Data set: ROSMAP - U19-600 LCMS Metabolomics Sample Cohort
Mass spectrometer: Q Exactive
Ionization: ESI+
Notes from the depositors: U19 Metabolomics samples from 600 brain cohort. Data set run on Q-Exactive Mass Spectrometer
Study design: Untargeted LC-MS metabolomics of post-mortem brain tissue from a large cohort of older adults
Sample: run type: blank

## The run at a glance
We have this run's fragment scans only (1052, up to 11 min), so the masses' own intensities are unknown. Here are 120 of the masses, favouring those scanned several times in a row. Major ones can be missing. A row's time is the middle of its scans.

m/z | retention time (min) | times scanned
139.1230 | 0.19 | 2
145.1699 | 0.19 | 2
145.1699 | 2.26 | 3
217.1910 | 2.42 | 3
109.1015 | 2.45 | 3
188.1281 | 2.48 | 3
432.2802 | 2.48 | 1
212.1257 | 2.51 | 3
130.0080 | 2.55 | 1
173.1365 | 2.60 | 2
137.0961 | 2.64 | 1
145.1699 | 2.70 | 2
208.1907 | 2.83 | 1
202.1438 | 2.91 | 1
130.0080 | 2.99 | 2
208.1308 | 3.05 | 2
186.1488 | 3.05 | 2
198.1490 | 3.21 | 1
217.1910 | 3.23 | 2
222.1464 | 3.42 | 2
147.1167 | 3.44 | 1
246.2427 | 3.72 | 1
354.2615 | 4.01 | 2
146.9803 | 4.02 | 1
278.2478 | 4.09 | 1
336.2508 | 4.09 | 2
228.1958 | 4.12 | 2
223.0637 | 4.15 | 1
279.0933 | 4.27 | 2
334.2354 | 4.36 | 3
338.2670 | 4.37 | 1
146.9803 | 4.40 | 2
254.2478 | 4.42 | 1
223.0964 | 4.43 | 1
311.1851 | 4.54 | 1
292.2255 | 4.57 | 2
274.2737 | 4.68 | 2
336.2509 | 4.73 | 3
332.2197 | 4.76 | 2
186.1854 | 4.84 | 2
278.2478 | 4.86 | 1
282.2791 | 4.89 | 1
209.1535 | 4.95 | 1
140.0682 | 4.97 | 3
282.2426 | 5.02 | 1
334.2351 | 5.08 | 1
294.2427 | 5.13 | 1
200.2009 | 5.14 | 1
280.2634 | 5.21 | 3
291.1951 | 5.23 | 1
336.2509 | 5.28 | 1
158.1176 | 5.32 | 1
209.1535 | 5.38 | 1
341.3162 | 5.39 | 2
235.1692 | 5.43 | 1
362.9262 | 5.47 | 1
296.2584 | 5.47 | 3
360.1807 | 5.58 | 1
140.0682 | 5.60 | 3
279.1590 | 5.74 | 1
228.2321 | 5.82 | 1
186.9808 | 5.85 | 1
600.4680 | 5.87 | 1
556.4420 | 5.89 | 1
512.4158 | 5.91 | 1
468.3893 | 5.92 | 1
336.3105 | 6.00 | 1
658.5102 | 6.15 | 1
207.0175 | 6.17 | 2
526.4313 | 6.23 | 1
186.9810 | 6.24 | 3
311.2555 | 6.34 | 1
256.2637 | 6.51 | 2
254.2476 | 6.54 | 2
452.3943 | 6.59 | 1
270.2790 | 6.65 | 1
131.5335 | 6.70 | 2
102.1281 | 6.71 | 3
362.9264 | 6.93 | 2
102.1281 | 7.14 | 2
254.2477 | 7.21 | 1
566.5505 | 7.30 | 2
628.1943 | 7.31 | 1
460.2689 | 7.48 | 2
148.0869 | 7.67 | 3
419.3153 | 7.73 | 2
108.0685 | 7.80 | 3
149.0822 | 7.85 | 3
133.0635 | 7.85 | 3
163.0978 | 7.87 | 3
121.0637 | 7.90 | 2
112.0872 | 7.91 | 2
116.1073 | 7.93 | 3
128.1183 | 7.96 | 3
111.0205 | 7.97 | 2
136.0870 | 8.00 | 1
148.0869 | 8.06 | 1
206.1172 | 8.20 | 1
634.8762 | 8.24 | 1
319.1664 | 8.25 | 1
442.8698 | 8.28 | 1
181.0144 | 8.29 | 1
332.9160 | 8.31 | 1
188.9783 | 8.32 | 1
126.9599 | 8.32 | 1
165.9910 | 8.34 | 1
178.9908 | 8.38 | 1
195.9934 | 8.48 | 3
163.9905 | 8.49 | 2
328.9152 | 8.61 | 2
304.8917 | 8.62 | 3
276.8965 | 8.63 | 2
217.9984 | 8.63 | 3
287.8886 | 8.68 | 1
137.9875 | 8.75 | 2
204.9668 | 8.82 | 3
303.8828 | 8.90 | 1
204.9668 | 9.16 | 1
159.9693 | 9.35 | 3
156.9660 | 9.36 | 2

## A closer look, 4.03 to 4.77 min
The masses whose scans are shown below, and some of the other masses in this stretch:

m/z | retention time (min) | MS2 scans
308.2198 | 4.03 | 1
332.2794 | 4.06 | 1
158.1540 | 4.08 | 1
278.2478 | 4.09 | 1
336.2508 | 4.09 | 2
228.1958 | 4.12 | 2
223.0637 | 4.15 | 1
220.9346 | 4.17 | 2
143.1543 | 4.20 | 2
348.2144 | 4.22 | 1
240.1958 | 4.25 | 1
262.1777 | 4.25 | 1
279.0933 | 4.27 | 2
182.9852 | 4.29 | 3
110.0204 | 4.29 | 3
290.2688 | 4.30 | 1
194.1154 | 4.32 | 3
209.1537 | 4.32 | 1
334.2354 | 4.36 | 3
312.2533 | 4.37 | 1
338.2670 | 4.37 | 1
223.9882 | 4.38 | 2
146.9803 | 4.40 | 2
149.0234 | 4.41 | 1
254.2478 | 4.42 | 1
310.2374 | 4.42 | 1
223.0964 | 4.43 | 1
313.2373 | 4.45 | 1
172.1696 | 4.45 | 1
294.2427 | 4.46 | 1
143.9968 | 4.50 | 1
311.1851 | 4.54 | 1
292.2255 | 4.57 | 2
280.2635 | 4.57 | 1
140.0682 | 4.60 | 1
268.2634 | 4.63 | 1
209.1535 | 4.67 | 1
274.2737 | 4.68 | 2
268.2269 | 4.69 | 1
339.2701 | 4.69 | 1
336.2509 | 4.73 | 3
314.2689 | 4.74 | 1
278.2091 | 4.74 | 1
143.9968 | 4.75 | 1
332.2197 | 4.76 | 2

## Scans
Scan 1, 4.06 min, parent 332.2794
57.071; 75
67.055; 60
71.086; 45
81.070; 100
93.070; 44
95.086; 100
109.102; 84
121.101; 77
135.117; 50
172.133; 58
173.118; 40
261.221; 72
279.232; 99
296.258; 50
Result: The ion is C18H38NO4+. Estimated probability 1.00.
Fragment ions:
  57.071: C4H9+
  67.055: C5H7+
  71.086: C5H11+
  81.070: C6H9+
  93.070: C7H9+
  95.086: C7H11+
  109.102: C8H13+
  121.101: C9H13+
  135.117: C10H15+
  172.133: C9H18NO2+
  173.118: C9H17O3+
  261.221: C18H29O+

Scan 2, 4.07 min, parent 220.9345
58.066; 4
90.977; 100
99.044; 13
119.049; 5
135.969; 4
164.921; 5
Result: Likely inorganic or metal-containing ion. Estimated probability 0.80.

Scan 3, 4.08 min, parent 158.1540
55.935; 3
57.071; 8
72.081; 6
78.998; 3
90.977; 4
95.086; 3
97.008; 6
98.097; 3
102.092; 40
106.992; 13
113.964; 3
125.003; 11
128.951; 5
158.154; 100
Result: The ion is C9H20NO+. Estimated probability 1.00.
Fragment ions:
  57.071: C4H9+
  72.081: C4H10N+ (loss of C5H10O)
  95.086: C7H11+
  98.097: C6H12N+ (loss of C3H8O)
  102.092: C5H12NO+ (loss of C4H8)
  158.154: precursor

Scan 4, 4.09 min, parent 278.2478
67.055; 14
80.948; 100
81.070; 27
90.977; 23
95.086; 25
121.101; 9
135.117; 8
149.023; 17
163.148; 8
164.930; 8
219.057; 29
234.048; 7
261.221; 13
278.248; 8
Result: Best ion formula, uncertain: C18H32NO+. Much of the strong signal is not assigned to this ion.

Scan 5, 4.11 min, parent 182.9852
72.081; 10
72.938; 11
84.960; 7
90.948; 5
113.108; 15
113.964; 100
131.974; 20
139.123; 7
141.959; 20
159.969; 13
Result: Likely inorganic or metal-containing ion. Estimated probability 0.80.

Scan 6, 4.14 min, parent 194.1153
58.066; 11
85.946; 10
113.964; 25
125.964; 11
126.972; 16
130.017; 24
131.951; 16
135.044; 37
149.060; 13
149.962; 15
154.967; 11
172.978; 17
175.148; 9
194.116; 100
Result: Likely inorganic or metal-containing ion. This scan alone may not settle the call. Estimated probability 0.78.

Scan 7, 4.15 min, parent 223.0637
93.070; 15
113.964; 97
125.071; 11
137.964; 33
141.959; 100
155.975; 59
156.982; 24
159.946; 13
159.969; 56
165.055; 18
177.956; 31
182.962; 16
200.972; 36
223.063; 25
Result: Likely inorganic or metal-containing ion. Estimated probability 0.80.

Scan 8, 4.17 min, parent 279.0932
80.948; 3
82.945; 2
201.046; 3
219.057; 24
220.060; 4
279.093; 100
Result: Best ion formula, uncertain: C18H16OP+.

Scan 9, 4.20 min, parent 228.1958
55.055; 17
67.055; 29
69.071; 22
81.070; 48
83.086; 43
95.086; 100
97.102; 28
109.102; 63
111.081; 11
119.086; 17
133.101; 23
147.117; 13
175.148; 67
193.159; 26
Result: The ion is C13H26NO2+. Estimated probability 1.00. Class: Fatty Acyls.
Fragment ions:
  55.055: C4H7+
  67.055: C5H7+
  69.071: C5H9+
  81.070: C6H9+
  83.086: C6H11+
  95.086: C7H11+
  97.102: C7H13+
  109.102: C8H13+
  111.081: C7H11O+
  119.086: C9H11+
  133.101: C10H13+
  147.117: C11H15+
  175.148: C13H19+ (loss of 2 H2O + NH3)
  193.159: C13H21O+ (loss of H2O + NH3)

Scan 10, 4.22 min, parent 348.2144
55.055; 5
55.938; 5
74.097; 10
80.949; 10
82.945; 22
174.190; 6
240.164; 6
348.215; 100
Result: Best ion formula, uncertain: C18H31NNaO4+. This scan alone may not settle the call.

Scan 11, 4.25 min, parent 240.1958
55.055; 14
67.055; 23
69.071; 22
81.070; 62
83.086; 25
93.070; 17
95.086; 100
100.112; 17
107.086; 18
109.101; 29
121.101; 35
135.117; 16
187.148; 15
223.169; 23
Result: The ion is C14H26NO2+. Estimated probability 0.99.
Fragment ions:
  55.055: C4H7+
  67.055: C5H7+
  69.071: C5H9+
  81.070: C6H9+
  83.086: C6H11+
  93.070: C7H9+
  95.086: C7H11+
  107.086: C8H11+
  109.101: C8H13+
  121.101: C9H13+
  135.117: C10H15+
  187.148: C14H19+ (loss of 2 H2O + NH3)
  223.169: C14H23O2+ (loss of NH3)

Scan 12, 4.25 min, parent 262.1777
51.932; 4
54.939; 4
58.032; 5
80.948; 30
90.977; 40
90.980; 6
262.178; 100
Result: Likely inorganic or metal-containing ion. This scan alone may not settle the call. Estimated probability 0.78.

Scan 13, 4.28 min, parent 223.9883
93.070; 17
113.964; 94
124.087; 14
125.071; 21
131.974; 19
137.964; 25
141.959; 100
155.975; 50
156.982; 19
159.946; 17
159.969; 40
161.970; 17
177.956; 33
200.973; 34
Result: Likely inorganic or metal-containing ion. Estimated probability 0.80.

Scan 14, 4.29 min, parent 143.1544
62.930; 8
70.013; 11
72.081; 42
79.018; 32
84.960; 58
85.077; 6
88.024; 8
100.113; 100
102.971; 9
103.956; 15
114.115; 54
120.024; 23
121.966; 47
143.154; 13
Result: Likely formula C8H18N2 ([M+H]+, ion C8H19N2+). Estimated probability 0.73.
Fragment ions:
  72.081: C4H10N+ (loss of C4H9N)
  85.077: C4H9N2+ (loss of C4H10)
  100.113: C6H14N+ (loss of C2H5N)
  143.154: precursor

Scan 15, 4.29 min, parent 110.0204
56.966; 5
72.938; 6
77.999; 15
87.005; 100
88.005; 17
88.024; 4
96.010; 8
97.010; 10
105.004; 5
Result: Likely inorganic or metal-containing ion. This scan alone may not settle the call. Estimated probability 0.89.

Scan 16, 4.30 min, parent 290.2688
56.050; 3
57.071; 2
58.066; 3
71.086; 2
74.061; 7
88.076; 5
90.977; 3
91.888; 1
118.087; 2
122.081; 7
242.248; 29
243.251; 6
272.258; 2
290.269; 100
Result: Likely formula C16H35NO3 ([M+H]+, ion C16H36NO3+). Estimated probability 0.90. Class: Organonitrogen compounds.
Chance of each structure for C16H35NO3 [M+H]+:
  N,N-bis(2-hydroxyethyl)dodecan-1-amine oxide, CCCCCCCCCCCC[N+]([O-])(CCO)CCO 0.49
  not listed 0.51
Fragment ions:
  56.050: C3H6N+
  57.071: C4H9+
  58.066: C3H8N+
  71.086: C5H11+
  74.061: C3H8NO+
  88.076: C4H10NO+
  118.087: C5H12NO2+
  122.081: C4H12NO3+
  242.248: C15H32NO+ (loss of CH4O2)
  272.258: C16H34NO2+ (loss of H2O)
  290.269: precursor

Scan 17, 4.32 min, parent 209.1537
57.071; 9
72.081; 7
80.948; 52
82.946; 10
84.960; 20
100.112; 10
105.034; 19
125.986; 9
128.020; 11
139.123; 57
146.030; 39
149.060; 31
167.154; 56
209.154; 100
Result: The ion is C13H21O2+. This scan alone may not settle the call. Much of the strong signal is not assigned to this ion.

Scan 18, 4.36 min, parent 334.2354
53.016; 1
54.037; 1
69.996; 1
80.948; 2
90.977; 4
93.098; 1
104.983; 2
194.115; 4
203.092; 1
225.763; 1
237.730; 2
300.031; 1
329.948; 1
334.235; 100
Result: Best ion formula, uncertain: C18H33NNaO3+. This scan alone may not settle the call.

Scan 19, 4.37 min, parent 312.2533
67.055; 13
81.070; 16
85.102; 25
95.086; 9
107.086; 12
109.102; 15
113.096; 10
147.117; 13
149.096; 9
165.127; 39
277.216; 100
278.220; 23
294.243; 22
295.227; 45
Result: The ion is C18H34NO3+. Estimated probability 1.00.
Fragment ions:
  67.055: C5H7+
  81.070: C6H9+
  85.102: C6H13+
  95.086: C7H11+
  107.086: C8H11+
  109.102: C8H13+
  113.096: C7H13O+
  147.117: C11H15+
  149.096: C10H13O+
  165.127: C11H17O+
  277.216: C18H29O2+ (loss of H2O + NH3)
  294.243: C18H32NO2+ (loss of H2O)
  295.227: C18H31O3+ (loss of NH3)

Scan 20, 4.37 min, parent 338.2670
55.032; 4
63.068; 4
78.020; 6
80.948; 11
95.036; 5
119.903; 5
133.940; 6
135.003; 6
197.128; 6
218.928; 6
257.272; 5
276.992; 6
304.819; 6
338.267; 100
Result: The ion is C18H37NNaO3+. Another ion of the same compound would help confirm this.

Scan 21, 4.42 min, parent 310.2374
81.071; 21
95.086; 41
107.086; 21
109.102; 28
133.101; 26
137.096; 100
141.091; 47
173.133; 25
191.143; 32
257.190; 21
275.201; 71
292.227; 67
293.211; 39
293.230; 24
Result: The ion is C18H32NO3+. Estimated probability 0.99.
Fragment ions:
  81.071: C6H9+
  95.086: C7H11+
  107.086: C8H11+
  109.102: C8H13+
  133.101: C10H13+
  137.096: C9H13O+
  141.091: C8H13O2+
  191.143: C13H19O+
  257.190: C18H25O+ (loss of 2 H2O + NH3)
  275.201: C18H27O2+ (loss of H2O + NH3)
  292.227: C18H30NO2+ (loss of H2O)
  293.211: C18H29O3+ (loss of NH3)

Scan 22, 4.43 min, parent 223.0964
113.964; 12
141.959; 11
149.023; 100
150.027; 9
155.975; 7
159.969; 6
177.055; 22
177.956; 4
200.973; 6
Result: C12H14O4, seen as [M+H]+; assigned to Diethyl phthalate, CCOC(=O)c1ccccc1C(=O)OCC. Estimated probability 0.95.
Chance of each structure for C12H14O4 [M+H]+:
  Diethyl phthalate, CCOC(=O)c1ccccc1C(=O)OCC 0.95
  not listed 0.05
Fragment ions:
  149.023: C8H5O3+ (loss of C4H10O)
  177.055: C10H9O3+ (loss of C2H6O)

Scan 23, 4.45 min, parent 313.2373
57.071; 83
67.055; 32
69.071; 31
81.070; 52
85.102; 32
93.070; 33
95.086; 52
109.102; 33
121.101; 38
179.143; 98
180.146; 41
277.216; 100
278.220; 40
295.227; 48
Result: The ion is C18H33O4+. Estimated probability 1.00.
Fragment ions:
  57.071: C4H9+
  67.055: C5H7+
  69.071: C5H9+
  81.070: C6H9+
  85.102: C6H13+
  93.070: C7H9+
  95.086: C7H11+
  109.102: C8H13+
  121.101: C9H13+
  179.143: C12H19O+
  277.216: C18H29O2+ (loss of 2 H2O)
  295.227: C18H31O3+ (loss of H2O)

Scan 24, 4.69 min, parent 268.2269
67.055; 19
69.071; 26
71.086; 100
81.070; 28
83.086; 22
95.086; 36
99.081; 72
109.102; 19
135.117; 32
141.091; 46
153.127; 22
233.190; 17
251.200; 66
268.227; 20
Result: The ion is C16H30NO2+. Estimated probability 0.96.
Fragment ions:
  67.055: C5H7+
  69.071: C5H9+
  71.086: C5H11+
  81.070: C6H9+
  83.086: C6H11+
  95.086: C7H11+
  99.081: C6H11O+
  109.102: C8H13+
  135.117: C10H15+
  141.091: C8H13O2+
  153.127: C10H17O+
  233.190: C16H25O+ (loss of H2O + NH3)
  251.200: C16H27O2+ (loss of NH3)
  268.227: precursor

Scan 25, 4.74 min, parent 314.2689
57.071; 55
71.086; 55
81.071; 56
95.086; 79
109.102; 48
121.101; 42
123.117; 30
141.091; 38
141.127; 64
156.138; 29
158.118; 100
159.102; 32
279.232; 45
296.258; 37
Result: The ion is C18H36NO3+. Estimated probability 1.00.
Fragment ions:
  57.071: C4H9+
  71.086: C5H11+
  81.071: C6H9+
  95.086: C7H11+
  109.102: C8H13+
  121.101: C9H13+
  123.117: C9H15+
  141.091: C8H13O2+
  141.127: C9H17O+
  156.138: C9H18NO+
  158.118: C8H16NO2+
  159.102: C8H15O3+
  279.232: C18H31O2+ (loss of H2O + NH3)

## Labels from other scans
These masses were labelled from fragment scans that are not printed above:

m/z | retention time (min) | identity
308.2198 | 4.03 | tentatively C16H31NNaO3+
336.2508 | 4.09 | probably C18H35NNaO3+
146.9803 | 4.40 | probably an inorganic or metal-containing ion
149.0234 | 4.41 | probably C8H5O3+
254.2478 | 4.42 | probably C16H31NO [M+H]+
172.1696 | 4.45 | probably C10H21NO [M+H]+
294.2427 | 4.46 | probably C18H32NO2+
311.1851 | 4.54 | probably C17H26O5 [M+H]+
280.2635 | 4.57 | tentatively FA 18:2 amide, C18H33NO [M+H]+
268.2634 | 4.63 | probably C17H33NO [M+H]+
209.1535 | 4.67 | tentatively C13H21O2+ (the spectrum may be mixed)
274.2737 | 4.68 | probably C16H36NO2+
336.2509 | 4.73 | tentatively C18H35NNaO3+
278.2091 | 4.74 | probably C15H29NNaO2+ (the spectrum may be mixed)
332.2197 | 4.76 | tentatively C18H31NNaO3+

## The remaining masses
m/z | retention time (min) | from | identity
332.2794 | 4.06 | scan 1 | C18H38NO4+
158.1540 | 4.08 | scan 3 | C9H20NO+
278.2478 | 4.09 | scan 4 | tentatively C18H32NO+ (the spectrum may be mixed)
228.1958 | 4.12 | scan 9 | C13H26NO2+
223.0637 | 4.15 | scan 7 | probably an inorganic or metal-containing ion
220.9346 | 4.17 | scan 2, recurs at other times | probably an inorganic or metal-containing ion (perhaps background, or a peak's tail)
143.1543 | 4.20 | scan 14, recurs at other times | probably C8H18N2 [M+H]+ (perhaps background, or a peak's tail)
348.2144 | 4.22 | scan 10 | tentatively C18H31NNaO4+
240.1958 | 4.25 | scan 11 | C14H26NO2+
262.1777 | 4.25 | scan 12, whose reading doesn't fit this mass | unassigned
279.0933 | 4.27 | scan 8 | tentatively C18H16OP+
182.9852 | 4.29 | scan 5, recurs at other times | probably an inorganic or metal-containing ion (perhaps background, or a peak's tail)
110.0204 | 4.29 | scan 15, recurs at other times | probably an inorganic or metal-containing ion (perhaps background, or a peak's tail)
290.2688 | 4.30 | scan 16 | probably C16H35NO3 [M+H]+
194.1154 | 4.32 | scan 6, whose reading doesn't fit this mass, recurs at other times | unassigned (perhaps background, or a peak's tail)
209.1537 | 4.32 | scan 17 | probably C13H21O2+ (the spectrum may be mixed)
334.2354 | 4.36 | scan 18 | tentatively C18H33NNaO3+
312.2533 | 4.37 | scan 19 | C18H34NO3+
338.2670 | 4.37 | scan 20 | probably C18H37NNaO3+
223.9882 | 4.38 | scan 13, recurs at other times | probably an inorganic or metal-containing ion (perhaps background, or a peak's tail)
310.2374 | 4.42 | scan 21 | C18H32NO3+
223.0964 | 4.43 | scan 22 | Diethyl phthalate, C12H14O4 [M+H]+, usually a lab contaminant
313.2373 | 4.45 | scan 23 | C18H33O4+
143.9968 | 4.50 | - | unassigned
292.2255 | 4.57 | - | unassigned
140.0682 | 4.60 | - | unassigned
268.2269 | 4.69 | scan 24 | C16H30NO2+
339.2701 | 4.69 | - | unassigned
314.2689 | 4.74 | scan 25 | C18H36NO3+
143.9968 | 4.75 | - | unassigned